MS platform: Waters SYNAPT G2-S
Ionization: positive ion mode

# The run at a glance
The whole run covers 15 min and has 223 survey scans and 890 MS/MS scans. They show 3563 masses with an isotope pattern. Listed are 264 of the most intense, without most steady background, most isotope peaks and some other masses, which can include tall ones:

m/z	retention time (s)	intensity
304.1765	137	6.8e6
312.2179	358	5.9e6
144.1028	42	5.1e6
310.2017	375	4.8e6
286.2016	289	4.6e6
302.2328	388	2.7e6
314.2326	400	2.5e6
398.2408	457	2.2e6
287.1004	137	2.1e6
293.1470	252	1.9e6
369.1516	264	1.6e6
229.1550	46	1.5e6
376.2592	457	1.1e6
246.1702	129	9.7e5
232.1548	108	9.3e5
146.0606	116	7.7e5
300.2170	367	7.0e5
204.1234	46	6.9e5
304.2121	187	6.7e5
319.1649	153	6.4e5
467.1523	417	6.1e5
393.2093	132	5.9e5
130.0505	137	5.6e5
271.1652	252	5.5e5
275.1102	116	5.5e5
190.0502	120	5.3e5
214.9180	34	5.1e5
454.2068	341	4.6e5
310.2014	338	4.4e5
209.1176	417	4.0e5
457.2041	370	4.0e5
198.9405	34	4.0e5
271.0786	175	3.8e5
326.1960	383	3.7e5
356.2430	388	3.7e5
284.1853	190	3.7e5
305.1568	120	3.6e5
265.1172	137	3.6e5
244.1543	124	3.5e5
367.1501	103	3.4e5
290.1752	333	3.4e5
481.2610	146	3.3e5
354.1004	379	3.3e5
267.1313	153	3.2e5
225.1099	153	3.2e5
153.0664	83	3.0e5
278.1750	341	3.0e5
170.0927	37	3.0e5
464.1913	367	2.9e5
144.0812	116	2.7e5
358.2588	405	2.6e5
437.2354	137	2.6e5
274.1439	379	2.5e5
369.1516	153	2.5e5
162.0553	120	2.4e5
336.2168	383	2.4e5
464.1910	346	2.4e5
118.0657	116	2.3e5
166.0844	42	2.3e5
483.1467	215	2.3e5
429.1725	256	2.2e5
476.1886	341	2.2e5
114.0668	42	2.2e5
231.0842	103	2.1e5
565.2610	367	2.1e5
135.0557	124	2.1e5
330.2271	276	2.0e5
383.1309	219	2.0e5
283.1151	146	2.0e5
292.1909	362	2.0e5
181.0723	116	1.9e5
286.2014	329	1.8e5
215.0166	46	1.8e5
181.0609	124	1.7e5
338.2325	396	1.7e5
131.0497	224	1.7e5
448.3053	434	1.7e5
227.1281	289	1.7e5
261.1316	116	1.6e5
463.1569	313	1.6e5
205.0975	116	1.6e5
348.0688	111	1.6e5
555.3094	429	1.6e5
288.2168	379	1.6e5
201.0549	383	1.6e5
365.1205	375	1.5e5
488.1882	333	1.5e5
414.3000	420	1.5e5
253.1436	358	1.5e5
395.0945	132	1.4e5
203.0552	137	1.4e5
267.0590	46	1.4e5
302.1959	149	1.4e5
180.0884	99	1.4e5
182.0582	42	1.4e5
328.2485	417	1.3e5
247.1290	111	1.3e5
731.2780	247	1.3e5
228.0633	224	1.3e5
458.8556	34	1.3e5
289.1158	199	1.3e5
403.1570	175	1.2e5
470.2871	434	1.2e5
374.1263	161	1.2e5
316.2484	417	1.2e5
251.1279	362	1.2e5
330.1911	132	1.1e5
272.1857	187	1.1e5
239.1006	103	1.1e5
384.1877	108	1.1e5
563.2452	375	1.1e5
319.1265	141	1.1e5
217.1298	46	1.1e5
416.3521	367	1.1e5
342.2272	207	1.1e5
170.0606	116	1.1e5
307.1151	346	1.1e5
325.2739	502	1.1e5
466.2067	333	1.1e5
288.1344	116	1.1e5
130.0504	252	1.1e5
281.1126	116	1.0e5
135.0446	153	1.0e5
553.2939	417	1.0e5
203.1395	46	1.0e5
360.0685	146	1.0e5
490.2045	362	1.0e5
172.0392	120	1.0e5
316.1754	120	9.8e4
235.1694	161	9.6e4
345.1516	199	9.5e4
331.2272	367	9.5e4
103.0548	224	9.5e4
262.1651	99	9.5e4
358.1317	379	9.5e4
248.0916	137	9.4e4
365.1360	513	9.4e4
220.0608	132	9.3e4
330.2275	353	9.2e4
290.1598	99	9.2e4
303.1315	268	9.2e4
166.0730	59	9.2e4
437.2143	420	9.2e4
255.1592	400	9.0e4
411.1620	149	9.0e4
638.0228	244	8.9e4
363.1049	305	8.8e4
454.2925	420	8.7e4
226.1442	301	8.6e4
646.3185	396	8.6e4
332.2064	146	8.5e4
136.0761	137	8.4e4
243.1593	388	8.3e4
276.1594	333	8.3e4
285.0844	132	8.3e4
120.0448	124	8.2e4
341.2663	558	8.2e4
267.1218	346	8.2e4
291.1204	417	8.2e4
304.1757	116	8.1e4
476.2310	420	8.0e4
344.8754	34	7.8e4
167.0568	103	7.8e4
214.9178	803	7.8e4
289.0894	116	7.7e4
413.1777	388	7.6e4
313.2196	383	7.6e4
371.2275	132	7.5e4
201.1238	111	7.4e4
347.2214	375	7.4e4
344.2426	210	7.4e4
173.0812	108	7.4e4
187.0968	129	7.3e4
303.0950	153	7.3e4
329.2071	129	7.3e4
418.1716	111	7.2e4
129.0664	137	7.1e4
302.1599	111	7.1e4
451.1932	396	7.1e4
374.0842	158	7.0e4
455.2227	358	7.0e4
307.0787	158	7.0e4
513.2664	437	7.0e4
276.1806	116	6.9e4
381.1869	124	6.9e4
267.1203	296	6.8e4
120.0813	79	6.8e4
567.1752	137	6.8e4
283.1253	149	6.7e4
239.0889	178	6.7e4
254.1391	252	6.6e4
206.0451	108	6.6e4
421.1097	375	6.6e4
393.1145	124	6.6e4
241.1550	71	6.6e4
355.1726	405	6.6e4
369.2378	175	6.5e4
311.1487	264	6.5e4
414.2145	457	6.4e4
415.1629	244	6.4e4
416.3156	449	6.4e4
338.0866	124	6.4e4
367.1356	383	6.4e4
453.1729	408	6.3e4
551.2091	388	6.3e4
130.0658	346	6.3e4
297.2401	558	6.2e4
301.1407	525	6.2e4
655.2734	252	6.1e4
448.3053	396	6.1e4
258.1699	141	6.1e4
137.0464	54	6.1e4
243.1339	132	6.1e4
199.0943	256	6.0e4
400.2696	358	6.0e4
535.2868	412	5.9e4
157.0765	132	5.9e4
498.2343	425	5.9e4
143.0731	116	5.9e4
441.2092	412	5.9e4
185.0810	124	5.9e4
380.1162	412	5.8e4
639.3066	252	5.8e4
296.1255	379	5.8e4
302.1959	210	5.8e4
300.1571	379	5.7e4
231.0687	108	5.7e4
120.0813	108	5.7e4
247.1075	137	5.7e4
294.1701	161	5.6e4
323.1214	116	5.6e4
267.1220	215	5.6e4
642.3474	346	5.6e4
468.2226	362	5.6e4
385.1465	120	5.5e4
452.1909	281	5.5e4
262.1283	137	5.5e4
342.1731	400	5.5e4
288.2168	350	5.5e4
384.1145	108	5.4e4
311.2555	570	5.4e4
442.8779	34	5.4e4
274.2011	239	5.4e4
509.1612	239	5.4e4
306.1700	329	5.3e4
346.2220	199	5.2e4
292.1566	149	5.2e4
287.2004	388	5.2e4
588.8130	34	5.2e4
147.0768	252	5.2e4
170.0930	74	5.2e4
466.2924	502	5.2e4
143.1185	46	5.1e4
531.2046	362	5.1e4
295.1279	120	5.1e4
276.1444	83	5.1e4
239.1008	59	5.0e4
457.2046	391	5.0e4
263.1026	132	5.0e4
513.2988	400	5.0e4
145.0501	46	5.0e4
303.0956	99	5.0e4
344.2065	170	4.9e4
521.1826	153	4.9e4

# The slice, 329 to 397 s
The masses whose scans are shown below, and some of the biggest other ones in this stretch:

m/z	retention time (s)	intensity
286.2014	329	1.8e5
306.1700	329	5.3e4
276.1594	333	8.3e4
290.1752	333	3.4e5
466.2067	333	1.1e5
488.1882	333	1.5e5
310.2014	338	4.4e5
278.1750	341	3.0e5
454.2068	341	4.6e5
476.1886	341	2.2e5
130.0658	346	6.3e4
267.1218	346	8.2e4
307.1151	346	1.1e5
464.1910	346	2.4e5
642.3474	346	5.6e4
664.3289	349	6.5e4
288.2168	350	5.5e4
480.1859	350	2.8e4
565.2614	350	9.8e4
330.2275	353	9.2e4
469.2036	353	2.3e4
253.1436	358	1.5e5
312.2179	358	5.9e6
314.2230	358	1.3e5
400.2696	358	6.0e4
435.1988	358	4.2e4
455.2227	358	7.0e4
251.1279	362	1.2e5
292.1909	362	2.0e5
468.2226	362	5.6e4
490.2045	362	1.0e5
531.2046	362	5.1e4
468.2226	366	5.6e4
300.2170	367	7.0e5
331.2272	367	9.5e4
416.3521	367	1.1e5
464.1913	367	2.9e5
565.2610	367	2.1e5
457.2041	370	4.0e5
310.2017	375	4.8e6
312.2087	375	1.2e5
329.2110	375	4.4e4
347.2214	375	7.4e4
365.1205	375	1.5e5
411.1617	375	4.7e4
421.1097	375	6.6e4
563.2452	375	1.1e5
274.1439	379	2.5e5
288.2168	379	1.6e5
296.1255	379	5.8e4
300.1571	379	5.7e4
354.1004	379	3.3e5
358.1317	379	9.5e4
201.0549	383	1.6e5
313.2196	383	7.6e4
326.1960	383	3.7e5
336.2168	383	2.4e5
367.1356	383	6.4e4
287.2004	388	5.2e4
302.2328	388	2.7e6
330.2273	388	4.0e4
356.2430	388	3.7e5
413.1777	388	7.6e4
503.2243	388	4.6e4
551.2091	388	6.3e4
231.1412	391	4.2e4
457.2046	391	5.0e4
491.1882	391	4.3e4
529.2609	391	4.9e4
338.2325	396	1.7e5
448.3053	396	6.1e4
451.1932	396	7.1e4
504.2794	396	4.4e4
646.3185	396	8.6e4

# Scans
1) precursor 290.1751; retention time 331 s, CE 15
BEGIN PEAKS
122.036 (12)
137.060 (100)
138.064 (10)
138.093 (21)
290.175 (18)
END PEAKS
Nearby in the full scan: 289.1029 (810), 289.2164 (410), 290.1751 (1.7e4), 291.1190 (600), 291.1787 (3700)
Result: The ion is C17H24NO3+. Confidence 0.99.
Annotated peaks:
- m/z 137.060 C8H9O2+
- m/z 138.093 C8H12NO+
- m/z 290.175 C17H24NO3+ (precursor)

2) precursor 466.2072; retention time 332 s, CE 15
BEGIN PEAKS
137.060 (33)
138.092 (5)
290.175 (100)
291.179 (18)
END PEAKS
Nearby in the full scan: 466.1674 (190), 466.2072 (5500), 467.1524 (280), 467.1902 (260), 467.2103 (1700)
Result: C23H32NO9+; most likely C23H31NO9 as [M+H]+. No structure assigned. Confidence 0.95.
Chance of each structure for C23H31NO9 [M+H]+:
- COc1cc(CCC=CC(=O)N2CCCCC2)ccc1OC1OC(C(=O)O)C(O)C(O)C1O (in silico) (0.19)
- something else (0.81)
Annotated peaks:
- m/z 137.060 C8H9O2+
- m/z 138.092 C8H12NO+
- m/z 290.175 C17H24NO3+

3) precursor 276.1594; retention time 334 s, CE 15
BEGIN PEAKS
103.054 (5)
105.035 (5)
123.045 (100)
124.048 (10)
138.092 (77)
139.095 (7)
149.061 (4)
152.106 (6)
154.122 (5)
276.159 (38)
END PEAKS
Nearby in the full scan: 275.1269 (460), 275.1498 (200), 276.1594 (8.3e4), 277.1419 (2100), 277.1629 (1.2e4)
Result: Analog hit: Piperanine | O=C(C=CCCc1ccc2c(c1)OCO2)N1CCCCC1 | [M+H]+ | delta -12.0000 | -C. Likely C16H21NO3, observed as [M+H]+. The formula is firmer than the structure.
Annotated peaks:
- m/z 123.045 C7H7O2+
- m/z 138.092 C8H12NO+
- m/z 149.061 C9H9O2+
- m/z 154.122 C9H16NO+
- m/z 276.159 C16H22NO3+ (precursor)

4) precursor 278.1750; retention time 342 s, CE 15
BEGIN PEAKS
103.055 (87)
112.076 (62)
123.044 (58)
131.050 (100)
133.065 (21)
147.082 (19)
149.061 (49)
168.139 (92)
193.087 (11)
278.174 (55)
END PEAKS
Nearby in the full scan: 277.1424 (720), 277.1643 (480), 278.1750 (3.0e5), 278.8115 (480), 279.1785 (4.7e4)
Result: C16H24NO3+; most likely C16H23NO3 as [M+H]+. No structure assigned. Confidence 0.80.
Chance of each structure for C16H23NO3 [M+H]+:
- O=C(CCCCc1ccc(O)c(O)c1)N1CCCCC1 (0.36)
- something else (0.64)
Annotated peaks:
- m/z 103.055 C8H7+
- m/z 112.076 C6H10NO+
- m/z 123.044 C7H7O2+
- m/z 131.050 C9H7O+
- m/z 133.065 C9H9O+
- m/z 149.061 C9H9O2+
- m/z 168.139 C10H18NO+
- m/z 193.087 C11H13O3+
- m/z 278.174 C16H24NO3+ (precursor)

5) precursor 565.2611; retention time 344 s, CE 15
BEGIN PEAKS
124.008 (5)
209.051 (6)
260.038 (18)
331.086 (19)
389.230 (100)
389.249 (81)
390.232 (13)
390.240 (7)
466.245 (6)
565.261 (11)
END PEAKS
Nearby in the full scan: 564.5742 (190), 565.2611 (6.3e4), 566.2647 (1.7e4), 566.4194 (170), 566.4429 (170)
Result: C27H42NaO11+; most likely C27H42O11 as [M+Na]+. No structure assigned. This scan alone may not settle the call. Confidence 0.92.
Chance of each structure for C27H42O11 [M+Na]+:
- Cortolone-3-glucuronide, CC12CC(OC3OC(C(=O)O)C(O)C(O)C3O)CCC1CCC1C2C(=O)CC2(C)C1CCC2(O)C(O)CO (0.19)
- CC12CCC(O)CC1CCC1C2C(O)CC2(C)C1CCC2(O)C(=O)COC1OC(C(=O)O)C(O)C(O)C1O (0.10)
- CC12CCC(OC3OC(C(=O)O)C(O)C(O)C3O)CC1CCC1C2C(O)CC2(C)C1CCC2(O)C(=O)CO (0.07)
- CC12CC(=O)C(OC3OC(C(=O)O)C(O)C(O)C3O)CC1CCC1C2C(O)CC2(C)C1CCC2(O)CCO (0.05)
- something else (0.59)
Annotated peaks:
- m/z 389.230 C21H34NaO5+
- m/z 565.261 C27H42NaO11+ (precursor)

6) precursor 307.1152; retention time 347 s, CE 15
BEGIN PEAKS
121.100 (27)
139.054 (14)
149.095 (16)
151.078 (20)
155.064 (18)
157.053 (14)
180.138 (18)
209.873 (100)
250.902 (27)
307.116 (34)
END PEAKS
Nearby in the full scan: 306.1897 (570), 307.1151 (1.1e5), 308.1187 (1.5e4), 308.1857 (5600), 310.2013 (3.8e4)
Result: No confident formula. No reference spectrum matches.

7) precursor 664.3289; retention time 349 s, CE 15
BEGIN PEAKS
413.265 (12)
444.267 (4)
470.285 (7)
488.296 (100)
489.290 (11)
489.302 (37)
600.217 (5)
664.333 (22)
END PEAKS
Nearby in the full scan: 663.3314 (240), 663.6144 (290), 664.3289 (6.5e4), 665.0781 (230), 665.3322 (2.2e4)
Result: [M+Na]+ of C32H51NO12; a weak lead is CC(CCC(=O)NCC(=O)O)C1CCC2C3C(O)CC4CC(OC5OC(C(=O)O)C(O)C(O)C5O)CCC4(C)C3CC(O)C12C or something close to it. Confidence 0.51. Class: Steroids and steroid derivatives.
Chance of each structure for C32H51NO12 [M+Na]+:
- CC(CCC(=O)NCC(=O)O)C1CCC2C3C(O)CC4CC(OC5OC(C(=O)O)C(O)C(O)C5O)CCC4(C)C3CC(O)C12C (0.12)
- something else (0.88)
Annotated peaks:
- m/z 413.265 C24H38NaO4+
- m/z 489.290 C21H45O12+
- m/z 664.333 C32H51NNaO12+ (precursor)

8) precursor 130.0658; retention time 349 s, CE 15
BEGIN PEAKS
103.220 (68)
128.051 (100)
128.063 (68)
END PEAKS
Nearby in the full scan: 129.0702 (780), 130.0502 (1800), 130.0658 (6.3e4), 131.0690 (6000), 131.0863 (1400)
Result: The ion is C9H8N+. This scan alone may not settle the call. Some main peaks are unassigned, so the spectrum may be mixed.

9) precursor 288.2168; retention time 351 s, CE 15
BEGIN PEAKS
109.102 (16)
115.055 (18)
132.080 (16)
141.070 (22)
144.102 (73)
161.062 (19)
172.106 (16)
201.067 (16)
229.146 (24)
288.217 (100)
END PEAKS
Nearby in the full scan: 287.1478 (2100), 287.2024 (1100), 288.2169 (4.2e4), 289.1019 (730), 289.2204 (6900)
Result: Ion formula probably C15H30NO4+.

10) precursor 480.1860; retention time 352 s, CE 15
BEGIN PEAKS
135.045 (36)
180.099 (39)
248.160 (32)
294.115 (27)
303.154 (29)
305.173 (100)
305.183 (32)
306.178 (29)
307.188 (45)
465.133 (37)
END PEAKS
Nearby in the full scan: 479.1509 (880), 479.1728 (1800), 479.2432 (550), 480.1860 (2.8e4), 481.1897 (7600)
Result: C23H30NO10+; most likely C23H29NO10 as [M+H]+. No structure assigned. This scan alone may not settle the call. Confidence 0.81.
Annotated peaks:
- m/z 135.045 C8H7O2+
- m/z 305.173 C18H25O4+
- m/z 307.188 C18H27O4+

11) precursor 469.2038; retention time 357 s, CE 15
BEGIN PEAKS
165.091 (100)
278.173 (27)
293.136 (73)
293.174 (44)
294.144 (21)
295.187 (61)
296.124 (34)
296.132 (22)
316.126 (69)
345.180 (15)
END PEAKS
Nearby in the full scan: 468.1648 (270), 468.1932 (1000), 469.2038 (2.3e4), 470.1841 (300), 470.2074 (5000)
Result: Neutral losses: C6H8O6 to 293.174. No confident formula. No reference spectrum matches.

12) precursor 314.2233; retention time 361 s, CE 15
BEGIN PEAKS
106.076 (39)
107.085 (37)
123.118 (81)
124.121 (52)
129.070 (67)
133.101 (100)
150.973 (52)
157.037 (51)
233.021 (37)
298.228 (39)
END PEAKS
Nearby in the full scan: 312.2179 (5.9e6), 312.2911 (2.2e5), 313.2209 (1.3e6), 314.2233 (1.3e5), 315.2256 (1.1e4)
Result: Ion formula probably C17H30NO4+. The selected precursor is its M+2 isotope peak.

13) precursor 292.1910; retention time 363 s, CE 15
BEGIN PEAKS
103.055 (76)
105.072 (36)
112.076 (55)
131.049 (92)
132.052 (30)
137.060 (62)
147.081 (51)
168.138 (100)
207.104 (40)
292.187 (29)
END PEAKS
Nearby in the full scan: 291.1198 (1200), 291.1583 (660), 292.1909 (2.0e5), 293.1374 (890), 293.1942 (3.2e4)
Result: Ion formula probably C17H26NO3+.

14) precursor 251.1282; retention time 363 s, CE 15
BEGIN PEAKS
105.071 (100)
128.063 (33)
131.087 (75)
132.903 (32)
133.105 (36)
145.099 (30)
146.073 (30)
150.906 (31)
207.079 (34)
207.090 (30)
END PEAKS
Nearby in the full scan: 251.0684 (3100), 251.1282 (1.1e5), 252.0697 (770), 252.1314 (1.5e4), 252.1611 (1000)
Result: Ion formula probably C14H19O4+. Some main peaks are unassigned, so the spectrum may be mixed.

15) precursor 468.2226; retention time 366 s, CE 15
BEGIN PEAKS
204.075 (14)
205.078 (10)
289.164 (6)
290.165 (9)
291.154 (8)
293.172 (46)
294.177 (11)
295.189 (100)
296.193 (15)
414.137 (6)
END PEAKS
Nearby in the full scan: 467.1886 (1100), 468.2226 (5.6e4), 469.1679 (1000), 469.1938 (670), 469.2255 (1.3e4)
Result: Ion formula probably C23H34NO9+. This scan alone may not settle the call. Confidence 0.90.
Annotated peaks:
- m/z 289.164 C14H25O6+
- m/z 295.189 C17H27O4+

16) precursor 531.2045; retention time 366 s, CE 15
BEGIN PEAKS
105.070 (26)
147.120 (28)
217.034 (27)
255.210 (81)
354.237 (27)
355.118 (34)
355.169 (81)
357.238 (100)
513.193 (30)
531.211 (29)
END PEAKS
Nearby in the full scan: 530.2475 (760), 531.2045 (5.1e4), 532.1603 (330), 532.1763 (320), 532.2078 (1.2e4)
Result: Ion formula probably C22H36NaO13+. Confidence 0.57.
Annotated peaks:
- m/z 105.070 C8H9+
- m/z 355.118 C11H24NaO11+
- m/z 513.193 C22H34NaO12+
- m/z 531.211 C22H36NaO13+ (precursor)

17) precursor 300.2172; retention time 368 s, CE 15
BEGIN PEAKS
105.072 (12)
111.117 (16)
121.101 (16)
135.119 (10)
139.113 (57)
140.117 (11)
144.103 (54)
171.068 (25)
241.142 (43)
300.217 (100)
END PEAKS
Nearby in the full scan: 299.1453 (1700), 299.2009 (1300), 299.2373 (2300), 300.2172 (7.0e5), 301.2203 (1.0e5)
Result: Ion formula probably C16H30NO4+.

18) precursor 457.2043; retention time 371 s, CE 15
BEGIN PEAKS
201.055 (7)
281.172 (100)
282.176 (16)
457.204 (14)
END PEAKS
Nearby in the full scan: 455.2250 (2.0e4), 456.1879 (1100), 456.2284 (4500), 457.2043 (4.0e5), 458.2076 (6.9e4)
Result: Reads as metal adduct ion. Confidence 0.64.

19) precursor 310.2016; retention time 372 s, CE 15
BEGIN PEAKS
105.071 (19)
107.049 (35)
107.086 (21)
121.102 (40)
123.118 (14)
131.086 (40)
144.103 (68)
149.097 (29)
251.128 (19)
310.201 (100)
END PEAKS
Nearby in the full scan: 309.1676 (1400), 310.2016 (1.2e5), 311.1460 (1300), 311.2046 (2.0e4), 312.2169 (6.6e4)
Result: A weak lead: CAR 10:3, C17H27NO4, [M+H]+. Confidence 0.55.
Annotated peaks:
- m/z 105.071 C8H9+
- m/z 107.049 C7H7O+
- m/z 107.086 C8H11+
- m/z 121.102 C9H13+
- m/z 123.118 C9H15+
- m/z 131.086 C10H11+
- m/z 144.103 C7H14NO2+
- m/z 149.097 C10H13O+
- m/z 251.128 C14H19O4+
- m/z 310.201 C17H28NO4+ (precursor)

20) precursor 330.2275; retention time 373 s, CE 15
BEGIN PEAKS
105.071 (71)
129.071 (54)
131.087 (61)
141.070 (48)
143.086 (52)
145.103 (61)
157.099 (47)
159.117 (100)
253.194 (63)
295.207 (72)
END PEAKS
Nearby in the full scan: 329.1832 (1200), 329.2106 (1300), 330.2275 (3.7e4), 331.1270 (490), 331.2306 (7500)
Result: Ion formula probably C17H32NO5+. Another ion of the same compound would help confirm this. Some main peaks are unassigned, so the spectrum may be mixed.

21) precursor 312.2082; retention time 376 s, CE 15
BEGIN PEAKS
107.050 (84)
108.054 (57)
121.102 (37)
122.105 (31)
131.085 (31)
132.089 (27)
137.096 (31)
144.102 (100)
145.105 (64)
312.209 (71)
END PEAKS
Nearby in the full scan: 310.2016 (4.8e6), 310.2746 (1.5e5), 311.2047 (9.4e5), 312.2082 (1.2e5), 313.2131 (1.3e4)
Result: Ion formula probably C17H28NO4+. The selected precursor is its M+2 isotope peak. Confidence 0.61.

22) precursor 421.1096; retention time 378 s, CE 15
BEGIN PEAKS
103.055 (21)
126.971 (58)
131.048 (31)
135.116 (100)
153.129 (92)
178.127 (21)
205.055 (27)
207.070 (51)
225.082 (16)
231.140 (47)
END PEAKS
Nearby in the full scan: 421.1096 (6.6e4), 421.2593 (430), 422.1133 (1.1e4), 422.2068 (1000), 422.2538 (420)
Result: Fragments with one fitting formula: 153.129 C10H17O+, 103.055 C8H7+. No confident formula. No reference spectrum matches.

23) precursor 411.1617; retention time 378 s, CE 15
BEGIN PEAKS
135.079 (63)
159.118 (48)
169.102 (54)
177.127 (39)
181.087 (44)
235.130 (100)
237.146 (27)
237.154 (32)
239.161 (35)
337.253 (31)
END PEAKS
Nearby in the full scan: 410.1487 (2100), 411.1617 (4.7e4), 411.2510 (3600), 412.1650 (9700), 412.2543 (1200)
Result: Neutral losses: C6H8O6 to 235.130. Fragments with one fitting formula: 159.118 C12H15+. No confident formula. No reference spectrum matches.

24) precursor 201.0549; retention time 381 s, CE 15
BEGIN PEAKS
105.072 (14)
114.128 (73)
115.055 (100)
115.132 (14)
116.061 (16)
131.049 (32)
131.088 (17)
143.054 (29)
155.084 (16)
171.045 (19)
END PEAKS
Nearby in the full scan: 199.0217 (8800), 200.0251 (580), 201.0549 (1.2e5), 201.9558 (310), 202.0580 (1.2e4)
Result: Ion formula probably C12H9O3+.

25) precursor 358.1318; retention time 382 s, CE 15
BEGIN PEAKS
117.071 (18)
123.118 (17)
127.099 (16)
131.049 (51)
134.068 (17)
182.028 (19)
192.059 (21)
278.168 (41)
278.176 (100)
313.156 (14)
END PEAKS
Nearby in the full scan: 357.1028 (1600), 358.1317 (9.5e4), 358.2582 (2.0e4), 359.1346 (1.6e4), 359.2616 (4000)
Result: Neutral losses: SO3 to 278.176. Fragments with one fitting formula: 117.071 C9H9+. No confident formula. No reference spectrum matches.

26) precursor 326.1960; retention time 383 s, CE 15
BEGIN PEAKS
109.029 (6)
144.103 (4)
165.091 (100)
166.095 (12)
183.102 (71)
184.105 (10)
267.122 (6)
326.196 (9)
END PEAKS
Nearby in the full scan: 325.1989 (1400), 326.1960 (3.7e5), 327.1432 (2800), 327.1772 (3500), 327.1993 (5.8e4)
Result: Ion formula probably C17H28NO5+. Confidence 0.88.
Annotated peaks:
- m/z 109.029 C6H5O2+
- m/z 144.103 C7H14NO2+
- m/z 165.091 C10H13O2+
- m/z 183.102 C10H15O3+
- m/z 267.122 C14H19O5+
- m/z 326.196 C17H28NO5+ (precursor)

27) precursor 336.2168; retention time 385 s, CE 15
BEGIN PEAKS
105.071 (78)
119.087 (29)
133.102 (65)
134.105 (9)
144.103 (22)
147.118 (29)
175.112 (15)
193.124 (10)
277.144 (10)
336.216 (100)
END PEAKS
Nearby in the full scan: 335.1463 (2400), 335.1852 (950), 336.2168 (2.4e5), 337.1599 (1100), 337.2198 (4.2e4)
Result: C19H30NO4+; most likely C19H29NO4 as [M+H]+. No structure assigned. Confidence 0.75.
Annotated peaks:
- m/z 105.071 C8H9+
- m/z 119.087 C9H11+
- m/z 133.102 C10H13+
- m/z 144.103 C7H14NO2+
- m/z 147.118 C11H15+
- m/z 175.112 C12H15O+
- m/z 193.124 C12H17O2+
- m/z 277.144 C16H21O4+
- m/z 336.216 C19H30NO4+ (precursor)

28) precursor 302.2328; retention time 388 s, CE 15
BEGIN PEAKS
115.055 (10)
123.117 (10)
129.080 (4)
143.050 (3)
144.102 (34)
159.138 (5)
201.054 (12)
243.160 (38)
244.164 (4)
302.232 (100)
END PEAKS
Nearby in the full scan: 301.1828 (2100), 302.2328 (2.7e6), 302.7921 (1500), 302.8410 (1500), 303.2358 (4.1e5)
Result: Likely the lipid CAR 9:0 (C16H31NO4, [M+H]+). Confidence 0.79.
Annotated peaks:
- m/z 115.055 C9H7+
- m/z 123.117 C9H15+
- m/z 144.102 C7H14NO2+
- m/z 159.138 C9H19O2+
- m/z 243.160 C13H23O4+
- m/z 302.232 C16H32NO4+ (precursor)

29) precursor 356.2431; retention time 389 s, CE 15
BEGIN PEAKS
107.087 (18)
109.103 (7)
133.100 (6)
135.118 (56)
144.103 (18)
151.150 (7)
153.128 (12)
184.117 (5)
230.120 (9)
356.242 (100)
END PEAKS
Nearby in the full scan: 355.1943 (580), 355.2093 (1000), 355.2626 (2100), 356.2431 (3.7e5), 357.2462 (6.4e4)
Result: Ion formula probably C19H34NO5+. This scan alone may not settle the call. Confidence 0.80.
Annotated peaks:
- m/z 133.100 C10H13+
- m/z 135.118 C10H15+
- m/z 144.103 C7H14NO2+
- m/z 153.128 C10H17O+
- m/z 356.242 C19H34NO5+ (precursor)

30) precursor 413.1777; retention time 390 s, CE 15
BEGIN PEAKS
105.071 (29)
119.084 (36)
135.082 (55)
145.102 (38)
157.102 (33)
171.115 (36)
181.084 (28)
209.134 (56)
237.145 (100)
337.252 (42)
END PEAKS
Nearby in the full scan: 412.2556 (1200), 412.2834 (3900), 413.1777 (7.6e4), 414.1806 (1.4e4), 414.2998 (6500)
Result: Neutral losses: C6H8O6 to 237.145. Fragments with one fitting formula: 157.102 C12H13+, 145.102 C11H13+, 135.082 C9H11O+, 105.071 C8H9+. Candidate ion formulas, none certain: C18H30NaO9+ 0.09. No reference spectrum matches.

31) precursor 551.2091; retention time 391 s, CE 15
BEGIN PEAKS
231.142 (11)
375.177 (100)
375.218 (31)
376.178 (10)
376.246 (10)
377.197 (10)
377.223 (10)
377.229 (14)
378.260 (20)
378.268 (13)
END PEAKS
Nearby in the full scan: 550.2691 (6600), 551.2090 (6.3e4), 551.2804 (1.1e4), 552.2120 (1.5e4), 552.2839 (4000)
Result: Ion formula probably C25H36NaO12+. Confidence 0.54.
Annotated peaks:
- m/z 375.177 C19H28NaO6+
- m/z 375.218 C22H31O5+

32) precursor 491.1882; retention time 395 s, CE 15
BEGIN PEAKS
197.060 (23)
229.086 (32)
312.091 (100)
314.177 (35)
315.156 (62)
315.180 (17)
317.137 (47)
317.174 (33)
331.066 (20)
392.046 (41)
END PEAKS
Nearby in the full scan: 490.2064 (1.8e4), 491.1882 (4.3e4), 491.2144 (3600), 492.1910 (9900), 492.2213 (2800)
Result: Ion formula probably C23H32NaO10+. This scan alone may not settle the call. Confidence 0.83.
Annotated peaks:
- m/z 197.060 C13H9O2+
- m/z 229.086 C14H13O3+
- m/z 315.156 C17H24NaO4+

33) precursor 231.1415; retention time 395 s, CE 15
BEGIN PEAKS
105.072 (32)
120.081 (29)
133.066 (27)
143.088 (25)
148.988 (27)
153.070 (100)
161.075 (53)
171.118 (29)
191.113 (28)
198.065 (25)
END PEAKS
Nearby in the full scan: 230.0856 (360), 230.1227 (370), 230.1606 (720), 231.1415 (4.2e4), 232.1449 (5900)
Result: No confident formula. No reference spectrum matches.

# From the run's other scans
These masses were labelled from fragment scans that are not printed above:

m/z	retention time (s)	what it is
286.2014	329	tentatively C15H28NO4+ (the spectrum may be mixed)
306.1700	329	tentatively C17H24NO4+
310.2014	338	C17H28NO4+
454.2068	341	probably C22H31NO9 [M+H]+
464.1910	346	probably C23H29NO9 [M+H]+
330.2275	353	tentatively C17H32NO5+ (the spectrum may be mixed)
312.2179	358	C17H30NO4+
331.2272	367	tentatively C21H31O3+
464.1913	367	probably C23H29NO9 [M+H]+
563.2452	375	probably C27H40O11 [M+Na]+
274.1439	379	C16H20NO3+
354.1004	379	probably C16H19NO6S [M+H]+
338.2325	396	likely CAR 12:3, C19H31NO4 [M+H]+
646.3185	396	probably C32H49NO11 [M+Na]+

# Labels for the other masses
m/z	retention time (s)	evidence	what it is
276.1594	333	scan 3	probably C16H21NO3 [M+H]+
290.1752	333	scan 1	C17H24NO3+
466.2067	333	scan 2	probably C23H31NO9 [M+H]+
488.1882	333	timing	probably [M+Na]+ of the molecule that gives 466.2067 (C23H31NO9)
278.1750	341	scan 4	probably C16H23NO3 [M+H]+
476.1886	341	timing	probably [M+Na]+ of the molecule that gives 454.2068 (C22H31NO9)
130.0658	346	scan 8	probably C9H8N+ (the spectrum may be mixed)
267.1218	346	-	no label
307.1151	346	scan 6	no label
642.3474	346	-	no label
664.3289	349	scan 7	tentatively CC(CCC(=O)NCC(=O)O)C1CCC2C3C(O)CC4CC(OC5OC(C(=O)O)C(O)C(O)C5O)CCC4(C)C3CC(O)C12C or an isomer, C32H51NO12 [M+Na]+
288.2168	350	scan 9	tentatively C15H30NO4+
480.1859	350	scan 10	probably C23H29NO10 [M+H]+
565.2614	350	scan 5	probably C27H42O11 [M+Na]+
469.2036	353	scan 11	no label
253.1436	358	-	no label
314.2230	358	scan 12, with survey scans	probably an isotope peak of 312.2179
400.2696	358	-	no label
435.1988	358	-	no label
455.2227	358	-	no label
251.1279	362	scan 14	tentatively C14H19O4+ (the spectrum may be mixed)
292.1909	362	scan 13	tentatively C17H26NO3+
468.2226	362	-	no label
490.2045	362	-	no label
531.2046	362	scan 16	tentatively C22H36NaO13+
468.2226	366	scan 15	tentatively C23H34NO9+
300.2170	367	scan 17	tentatively C16H30NO4+
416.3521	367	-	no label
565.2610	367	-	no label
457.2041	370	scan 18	probably a metal adduct ion
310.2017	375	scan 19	tentatively CAR 10:3, C17H27NO4 [M+H]+
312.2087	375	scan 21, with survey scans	probably an isotope peak of 310.2017
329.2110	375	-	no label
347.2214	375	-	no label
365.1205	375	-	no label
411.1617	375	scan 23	no label
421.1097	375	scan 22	no label
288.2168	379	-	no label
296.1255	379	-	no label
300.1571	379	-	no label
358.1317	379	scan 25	no label
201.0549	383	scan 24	tentatively C12H9O3+
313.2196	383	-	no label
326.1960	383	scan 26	tentatively C17H28NO5+
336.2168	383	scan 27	probably C19H29NO4 [M+H]+
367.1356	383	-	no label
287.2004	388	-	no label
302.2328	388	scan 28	likely CAR 9:0, C16H31NO4 [M+H]+
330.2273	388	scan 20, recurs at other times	tentatively C17H32NO5+ (the spectrum may be mixed) (perhaps background, or a peak's tail)
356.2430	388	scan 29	tentatively C19H34NO5+
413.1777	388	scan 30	no label
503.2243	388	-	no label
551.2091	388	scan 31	tentatively C25H36NaO12+
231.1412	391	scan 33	no label
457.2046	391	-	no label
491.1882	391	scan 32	tentatively C23H32NaO10+
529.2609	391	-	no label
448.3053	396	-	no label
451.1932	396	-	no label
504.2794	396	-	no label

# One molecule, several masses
- At 333 s, 2 masses probably come from one molecule, C23H31NO9: 466.2067 [M+H]+ and 488.1882 [M+Na]+.
- At 341 s, 2 masses probably come from one molecule, C22H31NO9: 454.2068 [M+H]+ and 476.1886 [M+Na]+.